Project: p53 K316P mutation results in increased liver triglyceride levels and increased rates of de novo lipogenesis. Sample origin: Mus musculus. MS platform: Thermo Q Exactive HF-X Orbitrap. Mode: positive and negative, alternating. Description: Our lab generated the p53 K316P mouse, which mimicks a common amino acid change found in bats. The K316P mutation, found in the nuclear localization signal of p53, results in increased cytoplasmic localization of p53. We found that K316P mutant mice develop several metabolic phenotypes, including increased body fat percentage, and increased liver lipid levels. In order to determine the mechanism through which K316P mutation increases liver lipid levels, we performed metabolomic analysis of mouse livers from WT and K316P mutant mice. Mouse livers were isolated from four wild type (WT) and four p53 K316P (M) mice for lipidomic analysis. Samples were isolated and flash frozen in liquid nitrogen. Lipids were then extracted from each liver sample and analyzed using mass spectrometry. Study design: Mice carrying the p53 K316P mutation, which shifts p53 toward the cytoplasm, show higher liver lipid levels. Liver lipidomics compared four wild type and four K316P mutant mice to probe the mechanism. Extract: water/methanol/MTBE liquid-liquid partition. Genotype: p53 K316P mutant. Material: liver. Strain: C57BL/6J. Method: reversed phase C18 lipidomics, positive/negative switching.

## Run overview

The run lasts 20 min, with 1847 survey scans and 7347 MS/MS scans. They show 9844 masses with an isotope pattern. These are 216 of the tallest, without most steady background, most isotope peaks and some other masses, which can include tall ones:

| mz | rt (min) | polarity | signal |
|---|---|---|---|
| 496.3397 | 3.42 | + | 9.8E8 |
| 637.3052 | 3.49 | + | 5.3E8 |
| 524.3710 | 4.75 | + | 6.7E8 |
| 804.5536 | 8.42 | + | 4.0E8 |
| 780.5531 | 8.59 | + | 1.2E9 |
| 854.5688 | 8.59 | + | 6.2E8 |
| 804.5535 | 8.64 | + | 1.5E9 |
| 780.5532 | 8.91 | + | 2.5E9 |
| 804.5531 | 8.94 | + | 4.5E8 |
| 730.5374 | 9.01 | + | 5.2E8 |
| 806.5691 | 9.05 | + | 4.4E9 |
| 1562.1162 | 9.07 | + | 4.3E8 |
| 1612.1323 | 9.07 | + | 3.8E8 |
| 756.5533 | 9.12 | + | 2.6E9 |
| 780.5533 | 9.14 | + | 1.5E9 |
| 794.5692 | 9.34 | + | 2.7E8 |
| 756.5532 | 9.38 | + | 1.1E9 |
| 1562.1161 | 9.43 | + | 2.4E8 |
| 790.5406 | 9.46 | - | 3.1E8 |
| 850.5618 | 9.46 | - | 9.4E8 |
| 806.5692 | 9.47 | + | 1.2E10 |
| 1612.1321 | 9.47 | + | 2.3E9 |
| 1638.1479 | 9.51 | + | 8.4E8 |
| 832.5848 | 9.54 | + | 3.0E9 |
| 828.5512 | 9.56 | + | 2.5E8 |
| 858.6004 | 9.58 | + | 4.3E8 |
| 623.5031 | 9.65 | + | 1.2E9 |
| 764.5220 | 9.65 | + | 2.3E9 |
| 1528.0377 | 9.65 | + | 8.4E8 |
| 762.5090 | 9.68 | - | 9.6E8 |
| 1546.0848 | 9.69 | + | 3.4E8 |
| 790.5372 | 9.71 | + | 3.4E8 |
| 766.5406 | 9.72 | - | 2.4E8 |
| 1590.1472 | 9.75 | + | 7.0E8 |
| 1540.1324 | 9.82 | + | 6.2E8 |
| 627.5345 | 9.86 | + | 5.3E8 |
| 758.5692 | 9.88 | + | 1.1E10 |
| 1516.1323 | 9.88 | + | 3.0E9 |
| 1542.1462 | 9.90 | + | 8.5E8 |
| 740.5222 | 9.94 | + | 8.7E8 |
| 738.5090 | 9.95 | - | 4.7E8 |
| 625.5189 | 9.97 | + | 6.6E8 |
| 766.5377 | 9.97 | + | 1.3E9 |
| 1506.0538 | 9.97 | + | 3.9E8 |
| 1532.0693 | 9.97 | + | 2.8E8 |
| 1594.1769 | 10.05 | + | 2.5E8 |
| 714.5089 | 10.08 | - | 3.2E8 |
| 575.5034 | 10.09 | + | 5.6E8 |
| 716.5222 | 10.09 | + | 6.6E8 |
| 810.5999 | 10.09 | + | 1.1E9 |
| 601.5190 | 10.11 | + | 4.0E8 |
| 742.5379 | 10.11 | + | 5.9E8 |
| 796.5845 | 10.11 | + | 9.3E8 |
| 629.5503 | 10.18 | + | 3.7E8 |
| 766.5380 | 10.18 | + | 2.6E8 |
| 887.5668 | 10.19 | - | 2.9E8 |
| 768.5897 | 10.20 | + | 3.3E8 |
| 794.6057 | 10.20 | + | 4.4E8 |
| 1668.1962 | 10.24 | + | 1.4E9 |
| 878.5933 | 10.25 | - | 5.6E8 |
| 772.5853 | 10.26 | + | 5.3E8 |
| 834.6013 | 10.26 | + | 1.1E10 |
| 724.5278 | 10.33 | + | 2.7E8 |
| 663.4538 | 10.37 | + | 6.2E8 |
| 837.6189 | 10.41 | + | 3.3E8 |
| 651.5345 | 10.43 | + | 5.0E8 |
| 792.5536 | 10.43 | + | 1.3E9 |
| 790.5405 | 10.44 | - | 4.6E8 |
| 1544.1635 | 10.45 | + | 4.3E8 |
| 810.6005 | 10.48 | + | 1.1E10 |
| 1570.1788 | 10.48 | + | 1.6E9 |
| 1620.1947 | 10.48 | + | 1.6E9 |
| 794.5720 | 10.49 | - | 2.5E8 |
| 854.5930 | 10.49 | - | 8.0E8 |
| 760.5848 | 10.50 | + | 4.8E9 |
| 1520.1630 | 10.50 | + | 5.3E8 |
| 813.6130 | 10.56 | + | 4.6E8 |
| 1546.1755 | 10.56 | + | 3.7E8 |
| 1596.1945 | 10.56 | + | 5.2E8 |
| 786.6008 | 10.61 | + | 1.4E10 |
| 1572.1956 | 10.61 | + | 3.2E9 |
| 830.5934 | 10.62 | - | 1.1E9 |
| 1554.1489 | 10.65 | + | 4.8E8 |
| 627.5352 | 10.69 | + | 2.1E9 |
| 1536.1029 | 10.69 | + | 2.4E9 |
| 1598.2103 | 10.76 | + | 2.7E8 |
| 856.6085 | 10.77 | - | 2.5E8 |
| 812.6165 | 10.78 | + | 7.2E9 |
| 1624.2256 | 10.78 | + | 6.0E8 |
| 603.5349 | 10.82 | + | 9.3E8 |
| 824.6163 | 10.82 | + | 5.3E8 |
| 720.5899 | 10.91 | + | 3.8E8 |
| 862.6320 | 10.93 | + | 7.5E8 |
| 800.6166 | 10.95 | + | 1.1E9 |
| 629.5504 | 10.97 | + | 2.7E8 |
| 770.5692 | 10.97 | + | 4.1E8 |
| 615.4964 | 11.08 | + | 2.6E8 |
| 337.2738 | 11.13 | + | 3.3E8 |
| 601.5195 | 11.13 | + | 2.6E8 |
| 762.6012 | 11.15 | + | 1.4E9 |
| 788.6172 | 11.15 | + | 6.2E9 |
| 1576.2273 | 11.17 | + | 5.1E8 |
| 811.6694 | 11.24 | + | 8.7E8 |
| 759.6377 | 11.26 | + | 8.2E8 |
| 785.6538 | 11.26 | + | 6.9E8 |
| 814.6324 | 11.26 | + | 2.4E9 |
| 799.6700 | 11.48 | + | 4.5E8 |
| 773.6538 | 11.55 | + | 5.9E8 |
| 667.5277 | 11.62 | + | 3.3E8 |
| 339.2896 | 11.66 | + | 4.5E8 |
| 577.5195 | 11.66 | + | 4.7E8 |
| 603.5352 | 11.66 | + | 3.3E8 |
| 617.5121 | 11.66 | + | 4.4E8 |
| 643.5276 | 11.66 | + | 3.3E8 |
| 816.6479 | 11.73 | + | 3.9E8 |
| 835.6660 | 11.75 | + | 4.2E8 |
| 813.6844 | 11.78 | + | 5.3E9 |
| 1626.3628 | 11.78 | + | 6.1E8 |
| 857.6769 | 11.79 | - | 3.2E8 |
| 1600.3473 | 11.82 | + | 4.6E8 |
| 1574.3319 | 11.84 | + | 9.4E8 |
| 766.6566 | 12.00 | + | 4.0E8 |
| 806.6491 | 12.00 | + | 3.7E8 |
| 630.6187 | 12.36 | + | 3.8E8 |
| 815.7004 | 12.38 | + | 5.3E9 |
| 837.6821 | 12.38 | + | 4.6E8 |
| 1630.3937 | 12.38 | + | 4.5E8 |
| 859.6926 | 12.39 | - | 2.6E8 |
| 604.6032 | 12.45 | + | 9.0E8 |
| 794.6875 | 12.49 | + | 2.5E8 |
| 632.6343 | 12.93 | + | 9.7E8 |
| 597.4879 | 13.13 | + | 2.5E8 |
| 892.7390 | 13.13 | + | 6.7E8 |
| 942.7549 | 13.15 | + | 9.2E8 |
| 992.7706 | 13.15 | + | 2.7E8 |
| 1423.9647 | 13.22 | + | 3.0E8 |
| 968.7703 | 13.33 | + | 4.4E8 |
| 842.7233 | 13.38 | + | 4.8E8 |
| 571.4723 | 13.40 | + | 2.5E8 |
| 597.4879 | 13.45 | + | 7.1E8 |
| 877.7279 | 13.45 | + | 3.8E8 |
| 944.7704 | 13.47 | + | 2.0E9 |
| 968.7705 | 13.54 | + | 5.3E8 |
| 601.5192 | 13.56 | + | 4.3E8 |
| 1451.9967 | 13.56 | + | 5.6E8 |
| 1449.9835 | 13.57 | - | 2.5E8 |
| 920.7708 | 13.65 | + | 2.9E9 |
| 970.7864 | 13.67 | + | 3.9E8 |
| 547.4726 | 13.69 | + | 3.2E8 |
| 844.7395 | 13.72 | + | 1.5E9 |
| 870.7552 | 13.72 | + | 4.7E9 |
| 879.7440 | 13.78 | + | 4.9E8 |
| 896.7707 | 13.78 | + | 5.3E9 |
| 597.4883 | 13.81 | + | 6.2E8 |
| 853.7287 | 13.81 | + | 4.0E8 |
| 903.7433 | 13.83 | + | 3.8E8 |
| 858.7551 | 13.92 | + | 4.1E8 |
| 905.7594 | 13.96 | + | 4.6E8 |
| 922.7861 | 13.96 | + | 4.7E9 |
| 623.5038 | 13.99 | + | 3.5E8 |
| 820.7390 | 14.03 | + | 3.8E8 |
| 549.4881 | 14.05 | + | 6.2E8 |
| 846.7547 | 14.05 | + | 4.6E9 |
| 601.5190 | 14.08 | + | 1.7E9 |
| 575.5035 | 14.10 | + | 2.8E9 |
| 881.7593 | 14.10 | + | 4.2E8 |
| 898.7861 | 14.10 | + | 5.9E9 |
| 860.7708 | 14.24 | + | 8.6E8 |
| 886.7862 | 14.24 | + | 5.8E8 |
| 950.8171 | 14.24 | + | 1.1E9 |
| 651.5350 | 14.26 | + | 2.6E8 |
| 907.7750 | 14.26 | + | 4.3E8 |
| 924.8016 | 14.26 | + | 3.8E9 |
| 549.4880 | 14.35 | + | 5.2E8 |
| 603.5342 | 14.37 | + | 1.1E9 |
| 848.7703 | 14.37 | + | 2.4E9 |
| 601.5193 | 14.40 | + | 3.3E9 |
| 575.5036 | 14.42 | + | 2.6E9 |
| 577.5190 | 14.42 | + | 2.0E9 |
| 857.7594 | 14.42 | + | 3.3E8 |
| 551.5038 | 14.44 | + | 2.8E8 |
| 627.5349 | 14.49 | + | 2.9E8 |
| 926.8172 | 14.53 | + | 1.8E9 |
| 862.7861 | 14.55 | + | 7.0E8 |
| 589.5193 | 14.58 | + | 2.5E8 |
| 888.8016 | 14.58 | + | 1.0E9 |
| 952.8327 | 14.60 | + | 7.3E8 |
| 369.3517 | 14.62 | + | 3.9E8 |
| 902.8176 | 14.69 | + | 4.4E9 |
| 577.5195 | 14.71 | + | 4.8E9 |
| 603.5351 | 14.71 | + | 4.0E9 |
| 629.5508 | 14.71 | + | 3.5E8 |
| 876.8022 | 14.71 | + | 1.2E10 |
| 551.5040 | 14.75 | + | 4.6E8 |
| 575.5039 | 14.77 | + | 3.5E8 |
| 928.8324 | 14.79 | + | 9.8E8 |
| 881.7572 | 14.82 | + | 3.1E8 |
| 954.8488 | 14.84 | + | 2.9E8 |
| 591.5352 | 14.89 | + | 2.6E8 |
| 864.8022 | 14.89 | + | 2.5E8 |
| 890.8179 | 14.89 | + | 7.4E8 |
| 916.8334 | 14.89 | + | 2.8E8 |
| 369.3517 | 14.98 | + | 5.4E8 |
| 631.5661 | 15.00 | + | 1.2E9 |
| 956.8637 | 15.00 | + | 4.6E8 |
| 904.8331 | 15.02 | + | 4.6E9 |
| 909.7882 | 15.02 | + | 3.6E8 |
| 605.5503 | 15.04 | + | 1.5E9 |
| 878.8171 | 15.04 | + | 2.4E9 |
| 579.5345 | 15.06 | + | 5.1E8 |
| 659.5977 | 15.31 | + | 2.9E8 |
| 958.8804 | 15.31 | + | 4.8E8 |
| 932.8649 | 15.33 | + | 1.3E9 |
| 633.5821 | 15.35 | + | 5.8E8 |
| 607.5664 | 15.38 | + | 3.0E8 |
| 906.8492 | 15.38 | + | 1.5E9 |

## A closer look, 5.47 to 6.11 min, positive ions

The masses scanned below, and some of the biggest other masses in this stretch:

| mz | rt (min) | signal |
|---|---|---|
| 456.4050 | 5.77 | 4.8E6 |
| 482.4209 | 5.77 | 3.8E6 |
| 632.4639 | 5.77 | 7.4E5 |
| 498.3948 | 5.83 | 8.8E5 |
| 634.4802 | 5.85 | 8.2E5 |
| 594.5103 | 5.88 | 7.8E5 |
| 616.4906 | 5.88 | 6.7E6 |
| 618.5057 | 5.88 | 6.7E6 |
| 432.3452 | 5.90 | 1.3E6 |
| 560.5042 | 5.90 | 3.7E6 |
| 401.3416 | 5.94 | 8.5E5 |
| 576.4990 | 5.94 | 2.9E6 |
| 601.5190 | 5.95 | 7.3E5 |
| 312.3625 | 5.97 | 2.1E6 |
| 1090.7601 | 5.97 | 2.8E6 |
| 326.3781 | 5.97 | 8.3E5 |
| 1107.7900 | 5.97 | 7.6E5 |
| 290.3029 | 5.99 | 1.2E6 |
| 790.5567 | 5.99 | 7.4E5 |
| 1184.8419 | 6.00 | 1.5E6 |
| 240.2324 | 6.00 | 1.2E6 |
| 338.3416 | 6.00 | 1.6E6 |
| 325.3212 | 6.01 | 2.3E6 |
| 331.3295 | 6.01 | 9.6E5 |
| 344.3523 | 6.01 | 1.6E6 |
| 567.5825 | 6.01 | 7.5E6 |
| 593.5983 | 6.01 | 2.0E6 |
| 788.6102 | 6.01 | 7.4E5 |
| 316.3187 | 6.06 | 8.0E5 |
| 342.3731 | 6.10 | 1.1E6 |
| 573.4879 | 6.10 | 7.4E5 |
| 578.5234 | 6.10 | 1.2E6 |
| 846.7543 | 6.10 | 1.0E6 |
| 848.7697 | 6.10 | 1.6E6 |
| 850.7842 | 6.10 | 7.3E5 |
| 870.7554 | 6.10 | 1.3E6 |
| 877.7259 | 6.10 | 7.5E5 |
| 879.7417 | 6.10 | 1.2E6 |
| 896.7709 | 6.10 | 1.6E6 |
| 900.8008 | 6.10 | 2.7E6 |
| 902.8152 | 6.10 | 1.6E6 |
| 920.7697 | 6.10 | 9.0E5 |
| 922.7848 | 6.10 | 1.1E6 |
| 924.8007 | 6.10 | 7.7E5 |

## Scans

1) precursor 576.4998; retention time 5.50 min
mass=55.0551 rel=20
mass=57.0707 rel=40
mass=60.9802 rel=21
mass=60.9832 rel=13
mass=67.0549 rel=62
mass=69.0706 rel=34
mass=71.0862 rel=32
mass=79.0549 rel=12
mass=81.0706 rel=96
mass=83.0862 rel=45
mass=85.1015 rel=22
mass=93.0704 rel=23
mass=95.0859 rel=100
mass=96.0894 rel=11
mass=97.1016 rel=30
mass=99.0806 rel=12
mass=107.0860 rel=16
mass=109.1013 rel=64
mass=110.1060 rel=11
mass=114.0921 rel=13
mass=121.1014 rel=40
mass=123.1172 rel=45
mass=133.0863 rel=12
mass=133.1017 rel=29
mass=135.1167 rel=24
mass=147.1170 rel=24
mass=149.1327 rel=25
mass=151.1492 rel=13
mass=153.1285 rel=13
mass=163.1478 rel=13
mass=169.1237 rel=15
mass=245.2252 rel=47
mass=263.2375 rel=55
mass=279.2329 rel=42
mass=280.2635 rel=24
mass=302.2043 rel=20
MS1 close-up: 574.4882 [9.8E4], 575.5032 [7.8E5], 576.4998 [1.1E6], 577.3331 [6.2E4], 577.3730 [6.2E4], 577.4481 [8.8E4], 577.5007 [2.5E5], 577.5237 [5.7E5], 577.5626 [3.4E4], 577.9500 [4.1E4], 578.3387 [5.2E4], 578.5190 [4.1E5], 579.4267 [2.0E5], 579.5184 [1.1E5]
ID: Best ion formula, uncertain: C36H66NO4+. Confidence 0.81.
Annotated peaks:
  55.0551 C4H7+
  57.0707 C4H9+
  67.0549 C5H7+
  69.0706 C5H9+
  71.0862 C5H11+
  79.0549 C6H7+
  81.0706 C6H9+
  83.0862 C6H11+
  85.1015 C6H13+
  93.0704 C7H9+
  95.0859 C7H11+
  97.1016 C7H13+
  99.0806 C6H11O+
  107.0860 C8H11+
  109.1013 C8H13+
  121.1014 C9H13+
  123.1172 C9H15+
  133.1017 C10H13+
  135.1167 C10H15+
  147.1170 C11H15+
  149.1327 C11H17+
  151.1492 C11H19+
  153.1285 C10H17O+
  163.1478 C12H19+
  169.1237 C10H17O2+
  263.2375 C18H31O+
  279.2329 C18H31O2+
  280.2635 C18H34NO+

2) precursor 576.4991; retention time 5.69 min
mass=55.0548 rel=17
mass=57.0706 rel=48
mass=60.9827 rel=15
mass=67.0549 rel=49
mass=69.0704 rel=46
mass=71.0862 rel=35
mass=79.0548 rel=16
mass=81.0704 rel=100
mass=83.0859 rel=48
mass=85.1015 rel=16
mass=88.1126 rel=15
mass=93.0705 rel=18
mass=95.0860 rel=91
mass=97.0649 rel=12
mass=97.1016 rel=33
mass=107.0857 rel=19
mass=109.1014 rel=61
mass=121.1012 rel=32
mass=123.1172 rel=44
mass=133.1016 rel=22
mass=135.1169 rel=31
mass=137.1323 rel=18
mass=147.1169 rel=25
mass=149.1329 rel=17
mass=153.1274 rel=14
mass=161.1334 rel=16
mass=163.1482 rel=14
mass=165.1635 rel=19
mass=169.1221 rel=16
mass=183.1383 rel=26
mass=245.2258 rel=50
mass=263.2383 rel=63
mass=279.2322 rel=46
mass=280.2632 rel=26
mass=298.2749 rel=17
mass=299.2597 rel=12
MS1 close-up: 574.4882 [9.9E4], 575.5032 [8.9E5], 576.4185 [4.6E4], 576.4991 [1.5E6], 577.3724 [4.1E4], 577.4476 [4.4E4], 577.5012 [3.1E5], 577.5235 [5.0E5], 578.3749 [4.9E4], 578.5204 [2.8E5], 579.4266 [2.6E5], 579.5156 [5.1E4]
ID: Best ion formula, uncertain: C36H66NO4+. Confidence 0.56.
Annotated peaks:
  55.0548 C4H7+
  57.0706 C4H9+
  67.0549 C5H7+
  69.0704 C5H9+
  71.0862 C5H11+
  79.0548 C6H7+
  81.0704 C6H9+
  83.0859 C6H11+
  85.1015 C6H13+
  93.0705 C7H9+
  95.0860 C7H11+
  97.0649 C6H9O+
  97.1016 C7H13+
  107.0857 C8H11+
  109.1014 C8H13+
  121.1012 C9H13+
  123.1172 C9H15+
  133.1016 C10H13+
  135.1169 C10H15+
  137.1323 C10H17+
  147.1169 C11H15+
  149.1329 C11H17+
  153.1274 C10H17O+
  161.1334 C12H17+
  163.1482 C12H19+
  165.1635 C12H21+
  169.1221 C10H17O2+
  183.1383 C11H19O2+
  263.2383 C18H31O+
  279.2322 C18H31O2+
  298.2749 C18H36NO2+
  299.2597 C18H35O3+
Candidates for C36H62O4 [M+NH4]+, with the chance of each:
  0.14 CCCCCC=CCC=CCCCCCCCC(=O)OC(CCCCCCC=CCC=CCCCCC)C(=O)O
  0.86 none of these

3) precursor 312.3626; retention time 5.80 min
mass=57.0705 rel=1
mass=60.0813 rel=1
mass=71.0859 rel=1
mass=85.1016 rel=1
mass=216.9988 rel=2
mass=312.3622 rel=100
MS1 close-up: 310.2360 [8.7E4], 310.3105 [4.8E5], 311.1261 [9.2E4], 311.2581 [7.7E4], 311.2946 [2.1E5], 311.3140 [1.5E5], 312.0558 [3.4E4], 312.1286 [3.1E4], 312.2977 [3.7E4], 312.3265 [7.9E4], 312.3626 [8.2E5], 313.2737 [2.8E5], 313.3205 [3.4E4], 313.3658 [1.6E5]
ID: Best ion formula, uncertain: C21H46N+. Confidence 0.73. Likely class: Organonitrogen compounds.
Annotated peaks:
  57.0705 C4H9+
  60.0813 C3H10N+
  71.0859 C5H11+
  85.1016 C6H13+
  312.3622 C21H46N+ (precursor)

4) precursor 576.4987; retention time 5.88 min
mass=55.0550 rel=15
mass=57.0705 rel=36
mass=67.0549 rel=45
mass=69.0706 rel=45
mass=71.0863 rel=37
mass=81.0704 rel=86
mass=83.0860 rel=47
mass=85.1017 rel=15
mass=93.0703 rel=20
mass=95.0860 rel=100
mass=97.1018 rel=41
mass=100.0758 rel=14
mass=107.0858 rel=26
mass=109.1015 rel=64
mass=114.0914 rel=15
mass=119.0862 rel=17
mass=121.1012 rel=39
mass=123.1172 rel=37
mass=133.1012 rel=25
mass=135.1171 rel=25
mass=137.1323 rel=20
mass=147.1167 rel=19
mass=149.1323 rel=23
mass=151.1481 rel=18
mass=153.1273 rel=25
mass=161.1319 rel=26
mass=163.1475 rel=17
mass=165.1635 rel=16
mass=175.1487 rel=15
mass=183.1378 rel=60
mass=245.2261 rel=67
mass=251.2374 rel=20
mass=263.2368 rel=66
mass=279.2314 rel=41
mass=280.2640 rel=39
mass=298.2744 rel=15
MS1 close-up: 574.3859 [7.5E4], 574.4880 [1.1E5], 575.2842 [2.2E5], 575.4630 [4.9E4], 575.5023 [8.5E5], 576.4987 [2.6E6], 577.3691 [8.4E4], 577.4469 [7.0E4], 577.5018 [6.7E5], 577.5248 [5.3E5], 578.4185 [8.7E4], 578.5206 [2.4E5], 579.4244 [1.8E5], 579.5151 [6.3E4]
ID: Best ion formula, uncertain: C36H66NO4+. Confidence 0.56.
Annotated peaks:
  55.0550 C4H7+
  57.0705 C4H9+
  67.0549 C5H7+
  69.0706 C5H9+
  71.0863 C5H11+
  81.0704 C6H9+
  83.0860 C6H11+
  85.1017 C6H13+
  93.0703 C7H9+
  95.0860 C7H11+
  97.1018 C7H13+
  107.0858 C8H11+
  109.1015 C8H13+
  119.0862 C9H11+
  121.1012 C9H13+
  123.1172 C9H15+
  133.1012 C10H13+
  135.1171 C10H15+
  137.1323 C10H17+
  147.1167 C11H15+
  149.1323 C11H17+
  151.1481 C11H19+
  153.1273 C10H17O+
  165.1635 C12H21+
  175.1487 C13H19+
  183.1378 C11H19O2+
  251.2374 C17H31O+
  263.2368 C18H31O+
  280.2640 C18H34NO+
  298.2744 C18H36NO2+

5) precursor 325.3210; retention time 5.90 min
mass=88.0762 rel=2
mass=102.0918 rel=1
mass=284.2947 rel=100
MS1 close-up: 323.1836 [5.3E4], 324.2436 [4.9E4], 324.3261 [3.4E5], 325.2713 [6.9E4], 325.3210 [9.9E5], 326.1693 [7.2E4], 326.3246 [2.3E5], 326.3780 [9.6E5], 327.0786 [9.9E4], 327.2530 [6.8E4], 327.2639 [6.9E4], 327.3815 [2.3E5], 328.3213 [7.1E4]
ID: Best ion formula, uncertain: C20H41N2O+. Confidence 0.64.
Annotated peaks:
  284.2947 C18H38NO+ loss of C2H3N

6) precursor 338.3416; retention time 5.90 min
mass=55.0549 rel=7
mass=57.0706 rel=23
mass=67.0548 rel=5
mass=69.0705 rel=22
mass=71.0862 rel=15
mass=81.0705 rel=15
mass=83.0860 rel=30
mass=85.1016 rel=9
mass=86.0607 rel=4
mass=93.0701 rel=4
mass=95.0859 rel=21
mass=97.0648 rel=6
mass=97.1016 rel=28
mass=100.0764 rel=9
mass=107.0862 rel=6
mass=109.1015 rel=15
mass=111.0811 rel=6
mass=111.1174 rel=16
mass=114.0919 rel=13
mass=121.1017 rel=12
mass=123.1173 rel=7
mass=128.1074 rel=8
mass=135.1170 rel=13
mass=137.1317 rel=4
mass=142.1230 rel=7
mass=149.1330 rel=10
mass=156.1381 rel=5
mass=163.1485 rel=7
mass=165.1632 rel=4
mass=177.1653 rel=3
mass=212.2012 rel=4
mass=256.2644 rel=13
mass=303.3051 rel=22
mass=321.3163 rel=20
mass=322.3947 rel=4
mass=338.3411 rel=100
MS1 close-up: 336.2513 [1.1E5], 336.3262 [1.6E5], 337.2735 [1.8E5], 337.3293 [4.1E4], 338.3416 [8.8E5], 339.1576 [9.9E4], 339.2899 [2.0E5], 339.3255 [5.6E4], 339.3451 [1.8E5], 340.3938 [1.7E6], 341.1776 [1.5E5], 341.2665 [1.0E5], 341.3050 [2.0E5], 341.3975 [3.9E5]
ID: C22H44NO+; most likely C22H43NO as [M+H]+. No structure assigned. Confidence 0.93. Likely class: Fatty Acyls.
Annotated peaks:
  55.0549 C4H7+
  57.0706 C4H9+
  67.0548 C5H7+
  69.0705 C5H9+
  71.0862 C5H11+
  81.0705 C6H9+
  83.0860 C6H11+
  85.1016 C6H13+
  86.0607 C4H8NO+
  93.0701 C7H9+
  95.0859 C7H11+
  97.0648 C6H9O+
  97.1016 C7H13+
  100.0764 C5H10NO+
  107.0862 C8H11+
  109.1015 C8H13+
  111.0811 C7H11O+
  111.1174 C8H15+
  114.0919 C6H12NO+
  121.1017 C9H13+
  123.1173 C9H15+
  128.1074 C7H14NO+
  135.1170 C10H15+
  142.1230 C8H16NO+
  149.1330 C11H17+
  156.1381 C9H18NO+
  163.1485 C12H19+
  177.1653 C13H21+
  212.2012 C13H26NO+
  256.2644 C16H34NO+ loss of C6H10
  303.3051 C22H39+ loss of H2O + NH3
  321.3163 C22H41O+ loss of NH3
  338.3411 C22H44NO+ (precursor)

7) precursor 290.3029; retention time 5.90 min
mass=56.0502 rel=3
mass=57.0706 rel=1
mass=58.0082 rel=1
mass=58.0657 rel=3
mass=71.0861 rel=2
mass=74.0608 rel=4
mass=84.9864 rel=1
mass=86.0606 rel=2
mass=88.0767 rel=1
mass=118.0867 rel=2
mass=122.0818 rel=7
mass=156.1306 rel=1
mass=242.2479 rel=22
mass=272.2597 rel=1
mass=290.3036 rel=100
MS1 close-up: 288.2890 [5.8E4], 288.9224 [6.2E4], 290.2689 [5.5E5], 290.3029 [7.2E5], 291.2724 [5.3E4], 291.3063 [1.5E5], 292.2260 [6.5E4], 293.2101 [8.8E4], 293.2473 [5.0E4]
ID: Low-mass fragments fit 88.0767 C4H10NO+, 86.0606 C4H8NO+, 74.0608 C3H8NO+, 71.0861 C5H11+, 58.0657 C3H8N+, 57.0706 C4H9+, 56.0502 C3H6N+.

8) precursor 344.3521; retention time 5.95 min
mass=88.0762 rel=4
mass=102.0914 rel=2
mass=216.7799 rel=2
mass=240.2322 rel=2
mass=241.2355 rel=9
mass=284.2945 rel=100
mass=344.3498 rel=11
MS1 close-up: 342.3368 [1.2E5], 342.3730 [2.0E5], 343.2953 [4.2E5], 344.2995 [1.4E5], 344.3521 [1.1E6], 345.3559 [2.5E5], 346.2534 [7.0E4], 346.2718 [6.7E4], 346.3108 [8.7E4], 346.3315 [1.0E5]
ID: Best ion formula, uncertain: C21H46NO2+.

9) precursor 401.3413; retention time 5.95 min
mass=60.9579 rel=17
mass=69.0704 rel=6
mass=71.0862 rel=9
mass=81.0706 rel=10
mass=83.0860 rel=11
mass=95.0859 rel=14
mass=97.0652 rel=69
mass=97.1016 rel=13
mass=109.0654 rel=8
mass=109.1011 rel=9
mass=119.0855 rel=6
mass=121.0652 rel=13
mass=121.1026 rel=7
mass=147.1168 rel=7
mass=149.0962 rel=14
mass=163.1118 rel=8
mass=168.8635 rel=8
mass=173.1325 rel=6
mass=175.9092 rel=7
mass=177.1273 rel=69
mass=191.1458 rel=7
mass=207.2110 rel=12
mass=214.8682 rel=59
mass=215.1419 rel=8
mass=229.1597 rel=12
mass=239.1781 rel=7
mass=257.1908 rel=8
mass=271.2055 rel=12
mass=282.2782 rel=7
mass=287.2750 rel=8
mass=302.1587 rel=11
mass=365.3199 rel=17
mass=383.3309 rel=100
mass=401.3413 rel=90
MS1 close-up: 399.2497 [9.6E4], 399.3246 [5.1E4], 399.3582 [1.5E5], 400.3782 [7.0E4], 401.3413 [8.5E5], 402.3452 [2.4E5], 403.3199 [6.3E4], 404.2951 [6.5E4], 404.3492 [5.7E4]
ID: C27H45O2+; most likely C27H44O2 as [M+H]+. No structure assigned. Confidence 0.92. Likely class: Steroids and steroid derivatives.
Annotated peaks:
  69.0704 C5H9+
  71.0862 C5H11+
  81.0706 C6H9+
  83.0860 C6H11+
  95.0859 C7H11+
  97.0652 C6H9O+
  97.1016 C7H13+
  109.0654 C7H9O+
  109.1011 C8H13+
  119.0855 C9H11+
  121.0652 C8H9O+
  121.1026 C9H13+
  147.1168 C11H15+
  149.0962 C10H13O+
  163.1118 C11H15O+
  173.1325 C13H17+
  177.1273 C12H17O+
  207.2110 C15H27+
  229.1597 C16H21O+
  257.1908 C18H25O+
  271.2055 C19H27O+
  287.2750 C21H35+
  383.3309 C27H43O+ loss of H2O
  401.3413 C27H45O2+ (precursor)

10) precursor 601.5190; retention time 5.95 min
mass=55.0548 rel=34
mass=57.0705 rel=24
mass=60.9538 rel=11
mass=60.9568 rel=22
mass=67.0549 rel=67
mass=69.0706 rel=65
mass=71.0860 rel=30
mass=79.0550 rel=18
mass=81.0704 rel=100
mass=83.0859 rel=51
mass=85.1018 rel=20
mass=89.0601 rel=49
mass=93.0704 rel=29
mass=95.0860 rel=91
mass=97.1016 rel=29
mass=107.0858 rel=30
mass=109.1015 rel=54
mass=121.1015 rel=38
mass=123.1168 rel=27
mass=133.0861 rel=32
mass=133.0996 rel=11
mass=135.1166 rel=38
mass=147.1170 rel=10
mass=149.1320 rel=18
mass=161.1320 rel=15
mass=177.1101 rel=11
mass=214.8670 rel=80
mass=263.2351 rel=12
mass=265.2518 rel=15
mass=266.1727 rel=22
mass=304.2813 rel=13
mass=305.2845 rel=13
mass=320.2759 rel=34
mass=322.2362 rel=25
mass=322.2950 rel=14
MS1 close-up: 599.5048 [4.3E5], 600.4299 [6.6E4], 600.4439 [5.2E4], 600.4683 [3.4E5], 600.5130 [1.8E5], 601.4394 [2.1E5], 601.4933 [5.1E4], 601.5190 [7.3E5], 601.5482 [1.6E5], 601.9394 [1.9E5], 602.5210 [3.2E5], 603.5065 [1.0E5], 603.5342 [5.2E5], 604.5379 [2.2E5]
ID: Best ion formula, uncertain: C39H69O4+.
Annotated peaks:
  55.0548 C4H7+
  57.0705 C4H9+
  67.0549 C5H7+
  69.0706 C5H9+
  71.0860 C5H11+
  79.0550 C6H7+
  81.0704 C6H9+
  83.0859 C6H11+
  85.1018 C6H13+
  93.0704 C7H9+
  95.0860 C7H11+
  97.1016 C7H13+
  107.0858 C8H11+
  109.1015 C8H13+
  121.1015 C9H13+
  123.1168 C9H15+
  135.1166 C10H15+
  147.1170 C11H15+
  305.2845 C21H37O+

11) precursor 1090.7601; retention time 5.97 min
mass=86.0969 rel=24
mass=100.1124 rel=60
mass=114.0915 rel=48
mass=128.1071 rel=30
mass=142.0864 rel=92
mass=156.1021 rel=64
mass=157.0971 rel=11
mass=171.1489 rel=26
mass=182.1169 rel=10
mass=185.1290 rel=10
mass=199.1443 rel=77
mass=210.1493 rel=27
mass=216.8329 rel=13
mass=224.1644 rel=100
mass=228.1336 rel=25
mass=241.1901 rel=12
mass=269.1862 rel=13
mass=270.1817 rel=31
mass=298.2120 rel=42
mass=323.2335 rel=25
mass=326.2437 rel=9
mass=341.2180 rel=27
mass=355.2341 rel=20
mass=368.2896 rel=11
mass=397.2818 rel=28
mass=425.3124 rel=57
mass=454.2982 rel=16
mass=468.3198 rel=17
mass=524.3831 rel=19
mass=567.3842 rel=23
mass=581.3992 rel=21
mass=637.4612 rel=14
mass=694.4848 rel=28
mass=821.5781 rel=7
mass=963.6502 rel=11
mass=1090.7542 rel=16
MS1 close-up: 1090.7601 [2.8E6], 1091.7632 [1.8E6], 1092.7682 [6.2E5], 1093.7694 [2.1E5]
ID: C55H100N11O11+; most likely C55H99N11O11 as [M+H]+. No structure assigned. Confidence 0.78.
Annotated peaks:
  86.0969 C5H12N+
  100.1124 C6H14N+
  114.0915 C6H12NO+
  128.1071 C7H14NO+
  142.0864 C7H12NO2+
  156.1021 C8H14NO2+
  157.0971 C7H13N2O2+
  171.1489 C9H19N2O+
  185.1290 C9H17N2O2+
  199.1443 C10H19N2O2+
  210.1493 C12H20NO2+
  224.1644 C13H22NO2+
  228.1336 C8H16N6O2+•
  241.1901 C9H21N8+
  269.1862 C14H25N2O3+
  270.1817 C13H24N3O3+
  323.2335 C18H31N2O3+
  821.5781 C43H77N6O9+
  963.6502 C49H87N8O11+
  1090.7542 C55H100N11O11+ (precursor)
Candidates for C55H99N11O11 [M+H]+, with the chance of each:
  0.17 CCC1NC(=O)CN(C)C(=O)C(C(C)C)N(C)C(=O)C(CC(C)C)N(C)C(=O)C(CC(C)C)N(C)C(=O)C(C)NC(=O)C(C)NC(=O)C(CC(C)C)N(C)C(=O)C(C(C)C)NC(=O)C(CC(C)C)N(C)C(=O)CN(C)C1=O
  0.83 none of these

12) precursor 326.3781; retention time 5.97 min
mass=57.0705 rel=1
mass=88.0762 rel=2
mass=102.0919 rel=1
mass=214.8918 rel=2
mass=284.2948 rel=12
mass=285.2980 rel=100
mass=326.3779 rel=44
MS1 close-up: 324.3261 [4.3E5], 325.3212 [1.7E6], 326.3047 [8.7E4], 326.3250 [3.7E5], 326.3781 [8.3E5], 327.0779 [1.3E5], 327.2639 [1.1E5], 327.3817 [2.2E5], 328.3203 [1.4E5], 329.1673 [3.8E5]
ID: The ion is C22H48N+. This scan alone may not settle the call. Much of the strong signal is not assigned to this ion.

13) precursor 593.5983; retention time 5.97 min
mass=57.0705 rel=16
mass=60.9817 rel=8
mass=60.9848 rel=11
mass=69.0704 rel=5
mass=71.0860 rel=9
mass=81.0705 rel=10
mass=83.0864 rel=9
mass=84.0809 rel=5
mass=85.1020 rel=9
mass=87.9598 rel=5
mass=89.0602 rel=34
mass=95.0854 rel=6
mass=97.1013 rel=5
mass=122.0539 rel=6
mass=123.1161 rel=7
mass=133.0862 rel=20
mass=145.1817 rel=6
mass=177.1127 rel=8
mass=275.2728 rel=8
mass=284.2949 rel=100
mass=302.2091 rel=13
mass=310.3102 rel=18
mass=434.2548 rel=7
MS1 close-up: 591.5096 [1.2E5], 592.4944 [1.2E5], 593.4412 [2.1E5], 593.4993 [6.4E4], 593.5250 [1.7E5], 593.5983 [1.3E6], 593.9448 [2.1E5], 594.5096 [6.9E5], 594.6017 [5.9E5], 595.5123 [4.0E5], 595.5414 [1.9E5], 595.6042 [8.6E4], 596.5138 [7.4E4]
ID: Best ion formula, uncertain: C38H77N2O2+. Confidence 0.67.
Annotated peaks:
  57.0705 C4H9+
  69.0704 C5H9+
  71.0860 C5H11+
  81.0705 C6H9+
  83.0864 C6H11+
  84.0809 C5H10N+
  85.1020 C6H13+
  95.0854 C7H11+
  97.1013 C7H13+
  284.2949 C18H38NO+

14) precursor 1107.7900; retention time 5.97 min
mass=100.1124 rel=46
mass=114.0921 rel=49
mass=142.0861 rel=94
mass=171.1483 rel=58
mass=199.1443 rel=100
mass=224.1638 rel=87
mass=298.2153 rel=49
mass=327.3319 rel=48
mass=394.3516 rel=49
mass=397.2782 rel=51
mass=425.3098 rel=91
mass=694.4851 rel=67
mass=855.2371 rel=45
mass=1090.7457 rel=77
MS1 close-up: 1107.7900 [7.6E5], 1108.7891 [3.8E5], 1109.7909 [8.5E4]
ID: Best ion formula, uncertain: C55H103N12O11+. Another ion of the same compound would help confirm this. Confidence 0.77.
Annotated peaks:
  100.1124 C6H14N+
  114.0921 C6H12NO+
  142.0861 C7H12NO2+
  199.1443 C10H19N2O2+
  224.1638 C11H20N4O+•
  394.3516 C17H44N7O3+

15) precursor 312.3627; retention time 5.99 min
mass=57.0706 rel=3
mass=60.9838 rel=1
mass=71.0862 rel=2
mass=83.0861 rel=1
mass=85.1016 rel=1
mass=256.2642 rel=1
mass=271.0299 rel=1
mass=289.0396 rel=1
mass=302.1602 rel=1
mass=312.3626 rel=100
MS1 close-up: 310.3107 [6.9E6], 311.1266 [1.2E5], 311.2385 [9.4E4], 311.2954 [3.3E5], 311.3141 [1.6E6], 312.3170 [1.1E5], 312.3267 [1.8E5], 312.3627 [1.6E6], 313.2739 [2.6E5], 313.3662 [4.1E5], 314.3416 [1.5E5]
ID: Best ion formula, uncertain: C21H46N+. Confidence 0.86. Likely class: Organonitrogen compounds. This scan alone may not settle the call.
Annotated peaks:
  57.0706 C4H9+
  71.0862 C5H11+
  83.0861 C6H11+
  85.1016 C6H13+
  312.3626 C21H46N+ (precursor)

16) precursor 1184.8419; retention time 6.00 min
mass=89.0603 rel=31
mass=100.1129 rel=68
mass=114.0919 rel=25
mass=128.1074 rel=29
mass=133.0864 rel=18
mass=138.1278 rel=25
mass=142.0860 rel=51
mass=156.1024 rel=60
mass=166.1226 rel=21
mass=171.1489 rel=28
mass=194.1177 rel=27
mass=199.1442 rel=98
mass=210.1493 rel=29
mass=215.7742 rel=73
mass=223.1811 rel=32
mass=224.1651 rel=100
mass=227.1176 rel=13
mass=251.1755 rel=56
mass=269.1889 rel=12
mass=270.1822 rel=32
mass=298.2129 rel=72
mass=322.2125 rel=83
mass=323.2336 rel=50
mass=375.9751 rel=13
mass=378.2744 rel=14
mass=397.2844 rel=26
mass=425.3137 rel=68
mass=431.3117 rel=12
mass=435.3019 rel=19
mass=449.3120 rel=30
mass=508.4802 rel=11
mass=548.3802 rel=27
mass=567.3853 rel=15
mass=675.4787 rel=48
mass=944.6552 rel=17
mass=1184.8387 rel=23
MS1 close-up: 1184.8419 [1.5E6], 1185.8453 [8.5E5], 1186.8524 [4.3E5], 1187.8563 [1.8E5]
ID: The ion is C62H110N11O11+. Confidence 0.92.
Annotated peaks:
  100.1129 C6H14N+
  114.0919 C6H12NO+
  128.1074 C7H14NO+
  138.1278 C9H16N+
  142.0860 C7H12NO2+
  156.1024 C8H14NO2+
  166.1226 C10H16NO+
  171.1489 C9H19N2O+
  194.1177 C11H16NO2+
  199.1442 C10H19N2O2+
  210.1493 C12H20NO2+
  223.1811 C13H23N2O+
  224.1651 C13H22NO2+
  227.1176 C12H13N5+•
  251.1755 C14H23N2O2+
  269.1889 C17H23N3+•
  270.1822 C13H24N3O3+
  298.2129 C15H28N3O3+
  323.2336 C18H31N2O3+
  378.2744 C17H32N9O+
  397.2844 C21H33N8+
  435.3019 C28H39N2O2+
  1184.8387 C62H110N11O11+ (precursor)

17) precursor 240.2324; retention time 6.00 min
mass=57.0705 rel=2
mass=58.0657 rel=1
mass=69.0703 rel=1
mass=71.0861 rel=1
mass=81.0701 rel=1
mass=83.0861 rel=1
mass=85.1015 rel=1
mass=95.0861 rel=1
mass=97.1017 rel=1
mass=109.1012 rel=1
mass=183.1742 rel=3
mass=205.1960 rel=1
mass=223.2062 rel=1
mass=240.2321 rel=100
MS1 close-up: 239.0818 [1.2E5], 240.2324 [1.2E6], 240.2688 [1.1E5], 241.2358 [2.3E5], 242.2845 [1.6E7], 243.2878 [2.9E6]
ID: The ion is C15H30NO+. Confidence 1.00.
Annotated peaks:
  57.0705 C4H9+
  58.0657 C3H8N+
  69.0703 C5H9+
  71.0861 C5H11+
  81.0701 C6H9+
  83.0861 C6H11+
  85.1015 C6H13+
  95.0861 C7H11+
  97.1017 C7H13+
  109.1012 C8H13+
  183.1742 C12H23O+ loss of C3H7N
  205.1960 C15H25+ loss of H2O + NH3
  223.2062 C15H27O+ loss of NH3
  240.2321 C15H30NO+ (precursor)
Candidates, with the chance of each:
  0.15 Lauric isopropanolamide, CCCCCCCCCCCC(=O)NCC(C)O as [M+H-H2O]+
  0.04 N-cyclopropyldodecanamide, CCCCCCCCCCCC(=O)NC1CC1 as [M+H]+
  0.04 N-(3-hydroxypropyl)dodecanamide, CCCCCCCCCCCC(=O)NCCCO as [M+H-H2O]+
  0.77 none of these

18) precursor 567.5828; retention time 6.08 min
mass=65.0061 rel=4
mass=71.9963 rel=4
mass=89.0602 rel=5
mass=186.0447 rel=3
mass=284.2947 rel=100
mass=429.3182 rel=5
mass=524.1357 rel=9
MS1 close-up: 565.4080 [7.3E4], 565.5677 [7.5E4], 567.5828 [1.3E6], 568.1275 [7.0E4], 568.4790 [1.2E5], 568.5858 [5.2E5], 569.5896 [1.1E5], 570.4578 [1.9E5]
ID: The ion is C36H75N2O2+. Confidence 0.98.
Annotated peaks:
  284.2947 C18H38NO+

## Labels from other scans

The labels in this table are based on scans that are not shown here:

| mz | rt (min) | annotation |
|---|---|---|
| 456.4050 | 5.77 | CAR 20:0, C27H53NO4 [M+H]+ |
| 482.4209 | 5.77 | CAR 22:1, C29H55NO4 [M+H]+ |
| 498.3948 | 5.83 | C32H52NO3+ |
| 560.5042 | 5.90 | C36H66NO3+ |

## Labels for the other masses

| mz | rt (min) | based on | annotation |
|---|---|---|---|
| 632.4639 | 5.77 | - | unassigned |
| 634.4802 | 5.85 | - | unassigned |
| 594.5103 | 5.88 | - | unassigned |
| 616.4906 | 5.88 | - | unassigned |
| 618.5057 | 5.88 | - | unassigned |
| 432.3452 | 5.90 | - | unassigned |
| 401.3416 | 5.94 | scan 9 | probably C27H44O2 [M+H]+ |
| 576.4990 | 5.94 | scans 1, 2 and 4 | tentatively C36H66NO4+ |
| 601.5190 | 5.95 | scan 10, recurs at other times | tentatively C39H69O4+ (perhaps background, or a peak's tail) |
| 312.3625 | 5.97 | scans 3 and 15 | tentatively C21H46N+ |
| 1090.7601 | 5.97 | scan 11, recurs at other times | probably C55H99N11O11 [M+H]+ (perhaps background, or a peak's tail) |
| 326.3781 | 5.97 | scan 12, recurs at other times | probably C22H48N+ (the spectrum may be mixed) (perhaps background, or a peak's tail) |
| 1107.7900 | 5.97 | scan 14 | tentatively C55H103N12O11+ |
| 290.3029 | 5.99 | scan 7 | unassigned |
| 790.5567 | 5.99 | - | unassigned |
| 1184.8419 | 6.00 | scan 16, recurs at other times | C62H110N11O11+ (perhaps background, or a peak's tail) |
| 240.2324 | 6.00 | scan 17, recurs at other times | C15H30NO+ (perhaps background, or a peak's tail) |
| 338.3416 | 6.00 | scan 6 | probably C22H43NO [M+H]+ |
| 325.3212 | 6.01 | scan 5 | tentatively C20H41N2O+ |
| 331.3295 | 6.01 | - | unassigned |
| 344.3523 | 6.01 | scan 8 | tentatively C21H46NO2+ |
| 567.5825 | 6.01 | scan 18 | C36H75N2O2+ |
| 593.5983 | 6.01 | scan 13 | tentatively C38H77N2O2+ |
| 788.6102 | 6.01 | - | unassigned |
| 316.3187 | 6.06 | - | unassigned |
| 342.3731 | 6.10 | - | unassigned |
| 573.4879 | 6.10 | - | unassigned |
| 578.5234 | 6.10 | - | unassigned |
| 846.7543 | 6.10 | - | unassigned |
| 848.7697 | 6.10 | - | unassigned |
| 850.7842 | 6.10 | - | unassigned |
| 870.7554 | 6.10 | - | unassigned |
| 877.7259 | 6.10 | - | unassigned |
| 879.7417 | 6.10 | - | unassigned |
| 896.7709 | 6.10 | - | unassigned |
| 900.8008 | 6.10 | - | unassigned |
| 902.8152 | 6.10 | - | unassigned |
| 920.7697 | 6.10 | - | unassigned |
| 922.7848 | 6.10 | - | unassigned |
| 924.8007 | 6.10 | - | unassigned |